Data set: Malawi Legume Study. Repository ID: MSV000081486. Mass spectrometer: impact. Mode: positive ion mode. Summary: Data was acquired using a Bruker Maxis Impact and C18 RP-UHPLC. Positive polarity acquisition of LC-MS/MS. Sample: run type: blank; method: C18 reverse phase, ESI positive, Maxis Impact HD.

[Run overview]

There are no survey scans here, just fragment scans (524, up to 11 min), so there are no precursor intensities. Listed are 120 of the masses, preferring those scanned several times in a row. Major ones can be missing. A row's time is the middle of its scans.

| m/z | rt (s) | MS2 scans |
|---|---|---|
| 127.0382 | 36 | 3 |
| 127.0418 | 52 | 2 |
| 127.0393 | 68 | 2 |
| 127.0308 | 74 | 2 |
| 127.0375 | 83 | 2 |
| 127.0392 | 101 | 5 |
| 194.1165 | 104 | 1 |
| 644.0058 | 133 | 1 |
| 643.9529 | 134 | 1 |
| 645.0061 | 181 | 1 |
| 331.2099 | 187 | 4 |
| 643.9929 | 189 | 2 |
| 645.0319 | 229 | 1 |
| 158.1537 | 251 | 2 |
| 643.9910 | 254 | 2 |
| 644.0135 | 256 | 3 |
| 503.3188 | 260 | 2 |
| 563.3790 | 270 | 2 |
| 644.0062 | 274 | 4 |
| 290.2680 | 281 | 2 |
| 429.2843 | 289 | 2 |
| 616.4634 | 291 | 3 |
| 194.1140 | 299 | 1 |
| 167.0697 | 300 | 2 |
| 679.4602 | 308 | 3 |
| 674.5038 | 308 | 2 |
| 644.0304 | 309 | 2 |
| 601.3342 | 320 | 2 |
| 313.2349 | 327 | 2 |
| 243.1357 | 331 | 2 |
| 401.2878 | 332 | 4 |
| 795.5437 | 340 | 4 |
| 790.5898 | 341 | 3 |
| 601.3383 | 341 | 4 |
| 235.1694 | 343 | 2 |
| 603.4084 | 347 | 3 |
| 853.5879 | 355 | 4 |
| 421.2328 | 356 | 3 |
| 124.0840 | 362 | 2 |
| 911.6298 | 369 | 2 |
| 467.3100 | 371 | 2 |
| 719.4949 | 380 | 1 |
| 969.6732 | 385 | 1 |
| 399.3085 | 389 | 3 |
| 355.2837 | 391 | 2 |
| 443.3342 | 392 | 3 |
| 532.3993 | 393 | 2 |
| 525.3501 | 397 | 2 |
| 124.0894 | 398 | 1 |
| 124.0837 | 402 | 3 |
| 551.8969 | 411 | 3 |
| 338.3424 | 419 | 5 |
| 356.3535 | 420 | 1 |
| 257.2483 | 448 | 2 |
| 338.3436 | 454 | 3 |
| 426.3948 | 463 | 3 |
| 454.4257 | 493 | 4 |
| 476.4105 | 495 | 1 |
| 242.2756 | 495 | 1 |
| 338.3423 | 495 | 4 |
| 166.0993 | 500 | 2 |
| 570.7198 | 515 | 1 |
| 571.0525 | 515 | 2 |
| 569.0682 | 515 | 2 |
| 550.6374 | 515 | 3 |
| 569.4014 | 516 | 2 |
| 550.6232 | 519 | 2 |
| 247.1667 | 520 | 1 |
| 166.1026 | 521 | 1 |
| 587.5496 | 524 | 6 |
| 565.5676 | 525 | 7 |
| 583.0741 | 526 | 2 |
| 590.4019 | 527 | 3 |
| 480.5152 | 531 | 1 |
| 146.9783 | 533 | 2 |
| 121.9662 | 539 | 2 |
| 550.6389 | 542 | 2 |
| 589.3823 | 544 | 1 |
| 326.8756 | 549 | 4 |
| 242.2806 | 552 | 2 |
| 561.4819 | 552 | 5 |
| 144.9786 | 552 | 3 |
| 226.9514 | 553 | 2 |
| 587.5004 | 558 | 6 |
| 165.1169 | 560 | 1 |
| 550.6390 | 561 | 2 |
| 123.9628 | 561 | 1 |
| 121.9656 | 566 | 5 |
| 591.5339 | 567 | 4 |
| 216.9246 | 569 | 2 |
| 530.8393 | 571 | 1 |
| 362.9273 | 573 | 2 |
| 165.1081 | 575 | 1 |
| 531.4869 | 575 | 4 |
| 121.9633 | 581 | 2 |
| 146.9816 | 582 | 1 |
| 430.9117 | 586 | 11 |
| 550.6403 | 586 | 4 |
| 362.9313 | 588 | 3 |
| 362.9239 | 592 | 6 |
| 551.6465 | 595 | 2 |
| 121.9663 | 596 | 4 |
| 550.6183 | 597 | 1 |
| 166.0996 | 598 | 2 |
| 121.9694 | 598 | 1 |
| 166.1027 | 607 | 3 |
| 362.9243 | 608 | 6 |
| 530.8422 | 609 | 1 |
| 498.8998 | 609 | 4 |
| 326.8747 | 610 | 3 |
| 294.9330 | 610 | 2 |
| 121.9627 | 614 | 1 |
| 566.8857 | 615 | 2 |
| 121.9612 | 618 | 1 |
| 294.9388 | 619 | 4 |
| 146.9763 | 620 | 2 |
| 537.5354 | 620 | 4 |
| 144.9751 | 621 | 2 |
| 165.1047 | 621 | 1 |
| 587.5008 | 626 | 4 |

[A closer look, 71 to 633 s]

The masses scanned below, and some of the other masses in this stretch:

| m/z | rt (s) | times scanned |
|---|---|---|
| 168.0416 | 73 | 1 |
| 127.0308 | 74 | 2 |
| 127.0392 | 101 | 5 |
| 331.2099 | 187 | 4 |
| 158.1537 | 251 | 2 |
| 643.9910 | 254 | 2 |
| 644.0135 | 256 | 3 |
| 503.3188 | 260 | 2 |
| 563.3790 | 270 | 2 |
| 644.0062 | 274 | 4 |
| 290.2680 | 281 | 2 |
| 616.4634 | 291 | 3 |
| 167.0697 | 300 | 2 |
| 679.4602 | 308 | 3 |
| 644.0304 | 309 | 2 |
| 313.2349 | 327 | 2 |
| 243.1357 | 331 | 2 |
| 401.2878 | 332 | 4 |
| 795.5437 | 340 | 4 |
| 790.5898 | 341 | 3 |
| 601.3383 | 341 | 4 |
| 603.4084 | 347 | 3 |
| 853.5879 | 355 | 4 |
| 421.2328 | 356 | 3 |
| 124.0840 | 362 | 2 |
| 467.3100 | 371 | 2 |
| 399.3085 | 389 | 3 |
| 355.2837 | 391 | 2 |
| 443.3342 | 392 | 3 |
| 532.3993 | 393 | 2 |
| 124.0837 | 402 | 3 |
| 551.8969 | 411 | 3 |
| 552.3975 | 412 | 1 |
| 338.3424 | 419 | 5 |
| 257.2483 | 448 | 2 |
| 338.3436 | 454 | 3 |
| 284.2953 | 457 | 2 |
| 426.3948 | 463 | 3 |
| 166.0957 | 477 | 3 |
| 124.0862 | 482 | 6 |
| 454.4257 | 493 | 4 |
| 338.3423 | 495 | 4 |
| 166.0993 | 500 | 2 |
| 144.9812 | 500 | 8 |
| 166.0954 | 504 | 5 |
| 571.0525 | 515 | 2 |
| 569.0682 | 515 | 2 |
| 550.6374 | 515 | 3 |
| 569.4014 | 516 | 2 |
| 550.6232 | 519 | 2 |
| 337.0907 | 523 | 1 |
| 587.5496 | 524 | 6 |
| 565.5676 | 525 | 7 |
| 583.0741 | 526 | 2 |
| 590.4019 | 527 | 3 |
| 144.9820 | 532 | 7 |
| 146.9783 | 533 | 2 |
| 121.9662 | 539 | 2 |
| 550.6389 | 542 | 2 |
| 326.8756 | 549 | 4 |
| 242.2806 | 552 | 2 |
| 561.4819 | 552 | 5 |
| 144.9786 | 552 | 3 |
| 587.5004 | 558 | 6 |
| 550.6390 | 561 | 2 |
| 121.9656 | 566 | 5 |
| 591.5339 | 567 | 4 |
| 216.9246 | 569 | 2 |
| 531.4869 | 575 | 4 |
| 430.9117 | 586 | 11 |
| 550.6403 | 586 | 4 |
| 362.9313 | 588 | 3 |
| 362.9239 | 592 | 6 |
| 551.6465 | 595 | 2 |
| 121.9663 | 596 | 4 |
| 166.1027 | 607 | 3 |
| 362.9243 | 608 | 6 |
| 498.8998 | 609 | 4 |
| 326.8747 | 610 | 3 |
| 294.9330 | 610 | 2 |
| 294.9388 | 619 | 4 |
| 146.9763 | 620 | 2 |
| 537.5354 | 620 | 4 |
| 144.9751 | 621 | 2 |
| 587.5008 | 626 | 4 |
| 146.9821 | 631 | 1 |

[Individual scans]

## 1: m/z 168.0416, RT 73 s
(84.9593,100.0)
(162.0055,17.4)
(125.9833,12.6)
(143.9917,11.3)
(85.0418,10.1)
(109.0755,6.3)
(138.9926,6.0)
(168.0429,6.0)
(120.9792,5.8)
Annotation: Tentative composition C9H7NNaO+. This ion alone may not settle the call. Much of the strong signal is not assigned to this ion.

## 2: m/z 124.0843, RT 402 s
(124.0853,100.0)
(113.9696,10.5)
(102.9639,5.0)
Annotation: Tentative composition C4H11N3Na+. This scan alone may not settle the call.

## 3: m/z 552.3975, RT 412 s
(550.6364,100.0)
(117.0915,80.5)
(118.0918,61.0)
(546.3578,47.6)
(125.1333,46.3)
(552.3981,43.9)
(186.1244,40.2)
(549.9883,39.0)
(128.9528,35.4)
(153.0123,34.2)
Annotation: Fragments with one fitting formula: 125.1333 C9H17+.

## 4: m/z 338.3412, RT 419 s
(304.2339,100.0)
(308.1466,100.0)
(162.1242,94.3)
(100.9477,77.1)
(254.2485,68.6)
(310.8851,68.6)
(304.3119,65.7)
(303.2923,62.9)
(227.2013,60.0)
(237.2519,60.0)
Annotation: Tentative composition C22H44NO+. This scan alone may not settle the call.

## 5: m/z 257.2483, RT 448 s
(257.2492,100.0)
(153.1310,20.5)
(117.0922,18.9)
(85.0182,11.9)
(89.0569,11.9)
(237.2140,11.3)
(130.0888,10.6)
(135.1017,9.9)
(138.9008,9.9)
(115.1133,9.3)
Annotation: Likely formula C16H32O2 ([M+H]+, ion C16H33O2+).

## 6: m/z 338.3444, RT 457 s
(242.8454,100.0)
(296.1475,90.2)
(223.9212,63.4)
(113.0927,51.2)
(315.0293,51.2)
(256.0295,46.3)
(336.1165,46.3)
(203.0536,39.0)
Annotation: Tentative composition C22H44NO+. This scan alone may not settle the call.

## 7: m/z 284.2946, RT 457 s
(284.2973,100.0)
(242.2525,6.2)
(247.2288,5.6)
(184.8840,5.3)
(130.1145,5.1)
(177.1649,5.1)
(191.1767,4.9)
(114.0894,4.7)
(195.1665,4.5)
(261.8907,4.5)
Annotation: Tentative composition C18H38NO+. This scan alone may not settle the call.

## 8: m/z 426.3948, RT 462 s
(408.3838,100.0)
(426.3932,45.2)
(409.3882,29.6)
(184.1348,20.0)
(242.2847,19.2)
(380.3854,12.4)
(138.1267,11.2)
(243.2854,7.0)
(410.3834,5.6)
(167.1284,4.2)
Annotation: Ion formula C26H52NO3+; adduct and structure open. This scan alone may not settle the call.
Peak assignments:
138.1267 = C9H16N+
184.1348 = C10H18NO2+
242.2847 = C16H36N+ (loss of C10H16O3)
408.3838 = C26H50NO2+ (loss of H2O)
426.3932 = precursor

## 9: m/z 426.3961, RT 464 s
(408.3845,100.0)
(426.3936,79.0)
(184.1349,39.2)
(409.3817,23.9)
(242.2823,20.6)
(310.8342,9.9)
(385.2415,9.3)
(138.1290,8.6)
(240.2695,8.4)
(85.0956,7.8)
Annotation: Likely formula C26H51NO3 ([M+H]+, ion C26H52NO3+). This scan alone may not settle the call.
Peak assignments:
138.1290 = C9H16N+
240.2695 = C16H34N+ (loss of C10H18O3)
408.3845 = C26H50NO2+ (loss of H2O)
426.3936 = precursor

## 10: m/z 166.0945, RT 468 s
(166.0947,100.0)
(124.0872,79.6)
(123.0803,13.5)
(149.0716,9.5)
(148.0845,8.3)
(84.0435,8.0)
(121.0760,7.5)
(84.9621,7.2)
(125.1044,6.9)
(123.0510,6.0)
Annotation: Tentative composition C6H13N3NaO+. This scan alone may not settle the call.
Peak assignments:
84.0435 = C4H6NO+ (loss of C2H7N2Na)
124.0872 = C6H10N3+
148.0845 = C6H11N3Na+ (loss of H2O)
166.0947 = precursor

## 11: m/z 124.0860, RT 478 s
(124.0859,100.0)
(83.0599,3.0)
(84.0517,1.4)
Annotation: Tentative composition C6H10N3+. This scan alone may not settle the call.
Peak assignments:
83.0599 = C4H7N2+ (loss of C2H3N)
124.0859 = precursor

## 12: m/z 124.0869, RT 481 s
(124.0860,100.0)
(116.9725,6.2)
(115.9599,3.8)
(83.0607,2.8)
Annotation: Ion formula C6H10N3+; adduct and structure open. This scan alone may not settle the call.

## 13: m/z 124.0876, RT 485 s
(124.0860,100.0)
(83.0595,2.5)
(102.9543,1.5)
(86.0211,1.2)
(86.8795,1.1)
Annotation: Tentative composition C6H10N3+.

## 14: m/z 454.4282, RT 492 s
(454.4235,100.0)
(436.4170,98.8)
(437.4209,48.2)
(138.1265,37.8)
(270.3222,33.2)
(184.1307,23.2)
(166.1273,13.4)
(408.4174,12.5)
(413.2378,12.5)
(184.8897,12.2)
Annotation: Tentative composition C28H56NO3+.
Peak assignments:
138.1265 = C9H16N+
408.4174 = C27H54NO+ (loss of CH2O2)
436.4170 = C28H54NO2+ (loss of H2O)
454.4235 = precursor

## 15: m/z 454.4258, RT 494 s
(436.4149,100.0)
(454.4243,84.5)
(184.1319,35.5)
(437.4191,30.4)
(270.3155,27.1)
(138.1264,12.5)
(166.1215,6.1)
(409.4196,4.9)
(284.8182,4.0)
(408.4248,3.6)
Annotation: Tentatively 10-(octadecylamino)-10-oxodecanoic acid, CCCCCCCCCCCCCCCCCCNC(=O)CCCCCCCCC(=O)O or a related isomer (C28H55NO3, [M+H]+). Likely class: Fatty Acyls.
Peak assignments:
166.1215 = C10H16NO+
184.1319 = C10H18NO2+
270.3155 = C18H40N+ (loss of C10H16O3)
436.4149 = C28H54NO2+ (loss of H2O)
454.4243 = precursor

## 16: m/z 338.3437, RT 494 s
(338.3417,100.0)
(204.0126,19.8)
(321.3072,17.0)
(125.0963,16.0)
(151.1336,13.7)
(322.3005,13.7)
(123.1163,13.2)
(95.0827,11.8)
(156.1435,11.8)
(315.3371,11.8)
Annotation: Ion formula C22H44NO+; adduct and structure open. This scan alone may not settle the call.

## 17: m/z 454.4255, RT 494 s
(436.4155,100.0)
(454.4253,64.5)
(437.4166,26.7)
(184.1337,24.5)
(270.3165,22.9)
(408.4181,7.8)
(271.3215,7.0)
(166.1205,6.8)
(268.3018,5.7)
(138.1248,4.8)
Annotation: Tentatively 10-(octadecylamino)-10-oxodecanoic acid, CCCCCCCCCCCCCCCCCCNC(=O)CCCCCCCCC(=O)O or a related isomer (C28H55NO3, [M+H]+). Likely class: Fatty Acyls.
Peak assignments:
184.1337 = C10H18NO2+
268.3018 = C18H38N+ (loss of C10H18O3)
270.3165 = C18H40N+ (loss of C10H16O3)
408.4181 = C27H54NO+ (loss of CH2O2)
436.4155 = C28H54NO2+ (loss of H2O)
454.4253 = precursor

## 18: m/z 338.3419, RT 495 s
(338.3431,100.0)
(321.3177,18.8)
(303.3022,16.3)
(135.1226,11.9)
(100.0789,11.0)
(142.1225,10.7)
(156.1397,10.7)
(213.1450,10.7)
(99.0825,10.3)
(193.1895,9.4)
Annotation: Likely formula C22H43NO ([M+H]+, ion C22H44NO+).

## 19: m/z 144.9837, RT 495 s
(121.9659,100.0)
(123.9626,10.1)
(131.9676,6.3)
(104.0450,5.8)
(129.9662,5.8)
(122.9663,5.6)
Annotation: Tentative composition C5H2N2NaS+. This scan alone may not settle the call. Much of the strong signal is not assigned to this ion.

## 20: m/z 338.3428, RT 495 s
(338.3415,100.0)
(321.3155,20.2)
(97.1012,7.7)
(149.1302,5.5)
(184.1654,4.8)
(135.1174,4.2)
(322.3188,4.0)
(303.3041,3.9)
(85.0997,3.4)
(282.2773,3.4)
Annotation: Likely formula C22H43NO ([M+H]+, ion C22H44NO+).
Peak assignments:
97.1012 = C7H13+
135.1174 = C10H15+
282.2773 = C18H36NO+ (loss of C4H8)
303.3041 = C22H39+ (loss of H2O + NH3)
321.3155 = C22H41O+ (loss of NH3)
338.3415 = precursor

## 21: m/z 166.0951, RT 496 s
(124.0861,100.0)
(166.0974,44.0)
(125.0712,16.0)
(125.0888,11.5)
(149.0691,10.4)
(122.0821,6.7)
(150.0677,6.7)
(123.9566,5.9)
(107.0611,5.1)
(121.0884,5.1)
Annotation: Tentative composition C6H13N3NaO+. This scan alone may not settle the call.

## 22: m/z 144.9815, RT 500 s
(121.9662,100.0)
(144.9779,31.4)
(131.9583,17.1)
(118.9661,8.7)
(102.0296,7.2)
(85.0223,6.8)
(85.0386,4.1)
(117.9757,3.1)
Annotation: Likely inorganic or metal-containing ion.

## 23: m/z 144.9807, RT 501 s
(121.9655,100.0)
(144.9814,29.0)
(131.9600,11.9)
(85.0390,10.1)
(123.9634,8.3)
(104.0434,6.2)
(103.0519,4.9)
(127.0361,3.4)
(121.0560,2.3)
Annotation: Likely inorganic or metal-containing ion.

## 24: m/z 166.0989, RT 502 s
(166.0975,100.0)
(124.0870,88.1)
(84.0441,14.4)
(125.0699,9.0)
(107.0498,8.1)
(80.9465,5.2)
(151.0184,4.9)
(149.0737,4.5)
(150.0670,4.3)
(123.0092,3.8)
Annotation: Likely formula C8H11N3O ([M+H]+, ion C8H12N3O+).
Peak assignments:
84.0441 = C4H6NO+ (loss of C4H6N2)
107.0498 = C7H7O+ (loss of CH5N3)
124.0870 = C6H10N3+ (loss of C2H2O)
125.0699 = C6H9N2O+ (loss of C2H3N)
150.0670 = C7H8N3O+ (loss of CH4)
166.0975 = precursor
Structure candidates for C8H11N3O [M+H]+, most likely first:
0.08 CC(=O)Nc1ccc(C)c(N)n1 (in silico)
0.08 N-(2,4-diaminophenyl)acetamide, CC(=O)Nc1ccc(N)cc1N
0.04 CC(=O)Nc1nc(N)ccc1C (in silico)
0.04 CC(=O)Nc1cc(C)cc(N)n1 (in silico)
0.76 other

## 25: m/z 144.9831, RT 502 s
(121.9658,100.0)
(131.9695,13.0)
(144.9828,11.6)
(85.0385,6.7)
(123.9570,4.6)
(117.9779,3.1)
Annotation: Tentative composition C5H2N2NaS+. Much of the strong signal is not assigned to this ion.

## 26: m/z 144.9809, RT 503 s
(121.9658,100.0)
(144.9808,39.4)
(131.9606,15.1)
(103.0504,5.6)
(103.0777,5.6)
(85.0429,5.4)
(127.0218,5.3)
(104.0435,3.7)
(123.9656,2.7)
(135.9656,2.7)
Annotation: Likely inorganic or metal-containing ion.

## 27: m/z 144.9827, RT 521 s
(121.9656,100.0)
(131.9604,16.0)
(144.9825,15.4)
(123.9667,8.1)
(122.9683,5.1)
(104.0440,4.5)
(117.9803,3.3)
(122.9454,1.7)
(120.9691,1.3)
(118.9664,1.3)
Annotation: Likely inorganic or metal-containing ion.

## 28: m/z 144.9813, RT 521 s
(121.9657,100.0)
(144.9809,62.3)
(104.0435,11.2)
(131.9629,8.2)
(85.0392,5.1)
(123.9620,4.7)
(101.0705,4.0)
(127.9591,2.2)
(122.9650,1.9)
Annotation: Likely inorganic or metal-containing ion. This scan alone may not settle the call.

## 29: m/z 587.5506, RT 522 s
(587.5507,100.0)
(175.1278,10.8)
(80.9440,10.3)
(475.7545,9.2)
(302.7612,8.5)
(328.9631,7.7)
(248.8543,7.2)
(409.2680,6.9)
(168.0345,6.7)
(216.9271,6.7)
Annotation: Tentative composition C36H72N2NaO2+. This ion alone may not settle the call.

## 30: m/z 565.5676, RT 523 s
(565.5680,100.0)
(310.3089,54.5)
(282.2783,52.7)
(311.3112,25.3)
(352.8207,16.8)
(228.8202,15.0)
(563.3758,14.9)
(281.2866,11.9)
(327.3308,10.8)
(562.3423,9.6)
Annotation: Tentative composition C36H73N2O2+.

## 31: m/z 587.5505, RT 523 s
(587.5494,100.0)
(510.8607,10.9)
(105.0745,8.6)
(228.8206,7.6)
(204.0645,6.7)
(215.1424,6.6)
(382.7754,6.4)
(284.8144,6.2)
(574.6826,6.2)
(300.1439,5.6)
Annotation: Tentative composition C36H72N2NaO2+. This ion alone may not settle the call.

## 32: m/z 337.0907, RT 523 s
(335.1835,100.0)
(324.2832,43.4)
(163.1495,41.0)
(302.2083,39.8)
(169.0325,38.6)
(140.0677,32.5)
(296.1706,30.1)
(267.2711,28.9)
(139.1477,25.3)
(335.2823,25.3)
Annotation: Unknown.

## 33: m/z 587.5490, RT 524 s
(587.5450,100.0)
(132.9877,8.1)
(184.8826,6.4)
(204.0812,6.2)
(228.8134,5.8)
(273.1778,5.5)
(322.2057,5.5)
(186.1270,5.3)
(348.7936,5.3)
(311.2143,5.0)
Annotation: Tentative composition C36H72N2NaO2+. This ion alone may not settle the call.

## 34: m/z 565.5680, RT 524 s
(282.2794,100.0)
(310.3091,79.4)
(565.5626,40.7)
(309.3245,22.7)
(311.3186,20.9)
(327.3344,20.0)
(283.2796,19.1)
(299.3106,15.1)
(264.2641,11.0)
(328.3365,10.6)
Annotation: Tentative composition C36H73N2O2+.
Peak assignments:
282.2794 = C18H36NO+
309.3245 = C20H41N2+
310.3091 = C20H40NO+
565.5626 = precursor
Structure candidates for C36H72N2O2 [M+H]+, most likely first:
0.18 N-[2-(hexadecanoylamino)ethyl]octadecanamide, CCCCCCCCCCCCCCCCCC(=O)NCCNC(=O)CCCCCCCCCCCCCCC
0.09 N-[4-(hexadecanoylamino)butyl]hexadecanamide, CCCCCCCCCCCCCCCC(=O)NCCCCNC(=O)CCCCCCCCCCCCCCC
0.73 other

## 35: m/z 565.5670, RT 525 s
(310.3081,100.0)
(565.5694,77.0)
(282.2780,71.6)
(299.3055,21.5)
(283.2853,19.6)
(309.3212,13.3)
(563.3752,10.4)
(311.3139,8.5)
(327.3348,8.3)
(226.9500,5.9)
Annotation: Tentative composition C36H73N2O2+.

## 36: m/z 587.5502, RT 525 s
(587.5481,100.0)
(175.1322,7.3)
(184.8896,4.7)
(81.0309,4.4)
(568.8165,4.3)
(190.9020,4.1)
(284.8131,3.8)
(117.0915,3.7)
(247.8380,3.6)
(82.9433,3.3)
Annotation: Tentative composition C36H72N2NaO2+. This ion alone may not settle the call.

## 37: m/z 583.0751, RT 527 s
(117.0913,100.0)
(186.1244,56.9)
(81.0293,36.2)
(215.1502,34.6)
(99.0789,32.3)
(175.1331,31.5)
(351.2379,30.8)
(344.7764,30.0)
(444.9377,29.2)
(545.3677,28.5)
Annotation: Likely inorganic or metal-containing ion. This scan alone may not settle the call.

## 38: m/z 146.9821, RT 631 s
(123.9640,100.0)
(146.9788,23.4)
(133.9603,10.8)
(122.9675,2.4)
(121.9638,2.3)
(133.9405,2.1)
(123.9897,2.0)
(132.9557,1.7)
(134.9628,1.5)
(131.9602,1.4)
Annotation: Likely inorganic or metal-containing ion.

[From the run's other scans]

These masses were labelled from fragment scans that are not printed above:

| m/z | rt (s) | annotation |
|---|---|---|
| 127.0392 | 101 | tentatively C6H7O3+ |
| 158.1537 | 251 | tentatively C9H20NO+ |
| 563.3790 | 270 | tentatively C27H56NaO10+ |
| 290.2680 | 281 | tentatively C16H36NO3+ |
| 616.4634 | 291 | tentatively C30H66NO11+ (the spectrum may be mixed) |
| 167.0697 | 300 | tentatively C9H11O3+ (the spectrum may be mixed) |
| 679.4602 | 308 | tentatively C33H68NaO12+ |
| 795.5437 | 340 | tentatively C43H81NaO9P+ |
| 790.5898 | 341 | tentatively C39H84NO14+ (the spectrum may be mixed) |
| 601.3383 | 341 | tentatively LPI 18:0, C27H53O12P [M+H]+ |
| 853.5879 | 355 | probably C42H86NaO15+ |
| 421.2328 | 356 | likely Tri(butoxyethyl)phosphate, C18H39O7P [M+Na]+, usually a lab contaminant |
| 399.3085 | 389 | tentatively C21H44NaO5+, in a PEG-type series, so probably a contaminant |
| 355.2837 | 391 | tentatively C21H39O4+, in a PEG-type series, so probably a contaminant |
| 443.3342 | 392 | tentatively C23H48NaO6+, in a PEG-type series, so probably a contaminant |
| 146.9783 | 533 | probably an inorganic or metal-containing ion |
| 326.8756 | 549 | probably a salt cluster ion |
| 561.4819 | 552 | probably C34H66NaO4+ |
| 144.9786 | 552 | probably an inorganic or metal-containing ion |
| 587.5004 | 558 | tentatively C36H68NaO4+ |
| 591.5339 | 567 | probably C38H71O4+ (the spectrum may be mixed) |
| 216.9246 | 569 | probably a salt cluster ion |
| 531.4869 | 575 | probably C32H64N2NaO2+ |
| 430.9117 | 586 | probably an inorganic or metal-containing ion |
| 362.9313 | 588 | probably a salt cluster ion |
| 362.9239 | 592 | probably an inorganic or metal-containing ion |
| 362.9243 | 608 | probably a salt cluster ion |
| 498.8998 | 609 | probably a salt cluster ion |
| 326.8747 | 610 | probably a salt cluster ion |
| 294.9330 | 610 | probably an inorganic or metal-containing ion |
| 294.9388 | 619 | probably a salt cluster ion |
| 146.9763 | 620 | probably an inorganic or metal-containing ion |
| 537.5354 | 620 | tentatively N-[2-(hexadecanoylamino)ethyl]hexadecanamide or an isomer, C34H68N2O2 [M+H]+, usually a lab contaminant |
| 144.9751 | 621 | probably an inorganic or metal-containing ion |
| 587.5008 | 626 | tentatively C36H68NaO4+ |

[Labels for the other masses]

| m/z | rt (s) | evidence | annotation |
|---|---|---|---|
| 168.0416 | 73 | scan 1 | tentatively C9H7NNaO+ (the spectrum may be mixed) |
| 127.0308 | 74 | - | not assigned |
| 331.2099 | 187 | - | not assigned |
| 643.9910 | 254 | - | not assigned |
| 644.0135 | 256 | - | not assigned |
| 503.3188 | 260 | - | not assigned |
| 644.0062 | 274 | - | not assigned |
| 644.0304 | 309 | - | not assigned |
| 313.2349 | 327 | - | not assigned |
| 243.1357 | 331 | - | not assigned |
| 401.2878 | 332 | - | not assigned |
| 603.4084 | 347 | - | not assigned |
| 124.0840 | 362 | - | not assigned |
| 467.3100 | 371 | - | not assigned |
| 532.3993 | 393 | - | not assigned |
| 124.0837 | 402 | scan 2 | tentatively C4H11N3Na+ |
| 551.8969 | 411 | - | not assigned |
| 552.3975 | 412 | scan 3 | not assigned |
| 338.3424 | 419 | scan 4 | tentatively C22H44NO+ |
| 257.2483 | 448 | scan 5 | probably C16H32O2 [M+H]+ |
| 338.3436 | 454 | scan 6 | tentatively C22H44NO+ |
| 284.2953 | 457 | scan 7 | tentatively C18H38NO+ |
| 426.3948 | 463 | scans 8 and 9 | probably C26H51NO3 [M+H]+ |
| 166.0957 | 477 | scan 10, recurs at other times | tentatively C6H13N3NaO+ (perhaps background, or a peak's tail) |
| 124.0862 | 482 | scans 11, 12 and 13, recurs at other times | tentatively C6H10N3+ (perhaps background, or a peak's tail) |
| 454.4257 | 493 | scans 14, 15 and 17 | tentatively 10-(octadecylamino)-10-oxodecanoic acid or an isomer, C28H55NO3 [M+H]+, usually a lab contaminant |
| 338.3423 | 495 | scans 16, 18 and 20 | probably C22H43NO [M+H]+ |
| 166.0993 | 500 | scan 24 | probably C8H11N3O [M+H]+ |
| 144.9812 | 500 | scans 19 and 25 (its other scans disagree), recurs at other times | tentatively C5H2N2NaS+ (the spectrum may be mixed) (perhaps background, or a peak's tail) |
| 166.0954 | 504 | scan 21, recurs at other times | tentatively C6H13N3NaO+ (perhaps background, or a peak's tail) |
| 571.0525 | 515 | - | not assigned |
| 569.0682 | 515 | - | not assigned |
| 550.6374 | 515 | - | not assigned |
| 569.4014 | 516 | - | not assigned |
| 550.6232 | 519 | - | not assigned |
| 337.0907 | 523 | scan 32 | not assigned |
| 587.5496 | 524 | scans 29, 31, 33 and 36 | tentatively C36H72N2NaO2+ |
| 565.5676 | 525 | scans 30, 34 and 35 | tentatively C36H73N2O2+ |
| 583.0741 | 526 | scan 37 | probably an inorganic or metal-containing ion |
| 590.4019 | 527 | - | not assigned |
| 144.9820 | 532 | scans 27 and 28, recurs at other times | probably an inorganic or metal-containing ion (perhaps background, or a peak's tail) |
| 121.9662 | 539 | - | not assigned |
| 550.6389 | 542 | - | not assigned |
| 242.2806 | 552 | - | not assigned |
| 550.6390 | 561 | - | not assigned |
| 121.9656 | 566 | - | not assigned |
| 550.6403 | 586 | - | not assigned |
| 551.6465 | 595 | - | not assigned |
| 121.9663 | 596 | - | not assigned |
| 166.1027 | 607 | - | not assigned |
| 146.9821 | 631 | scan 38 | probably an inorganic or metal-containing ion |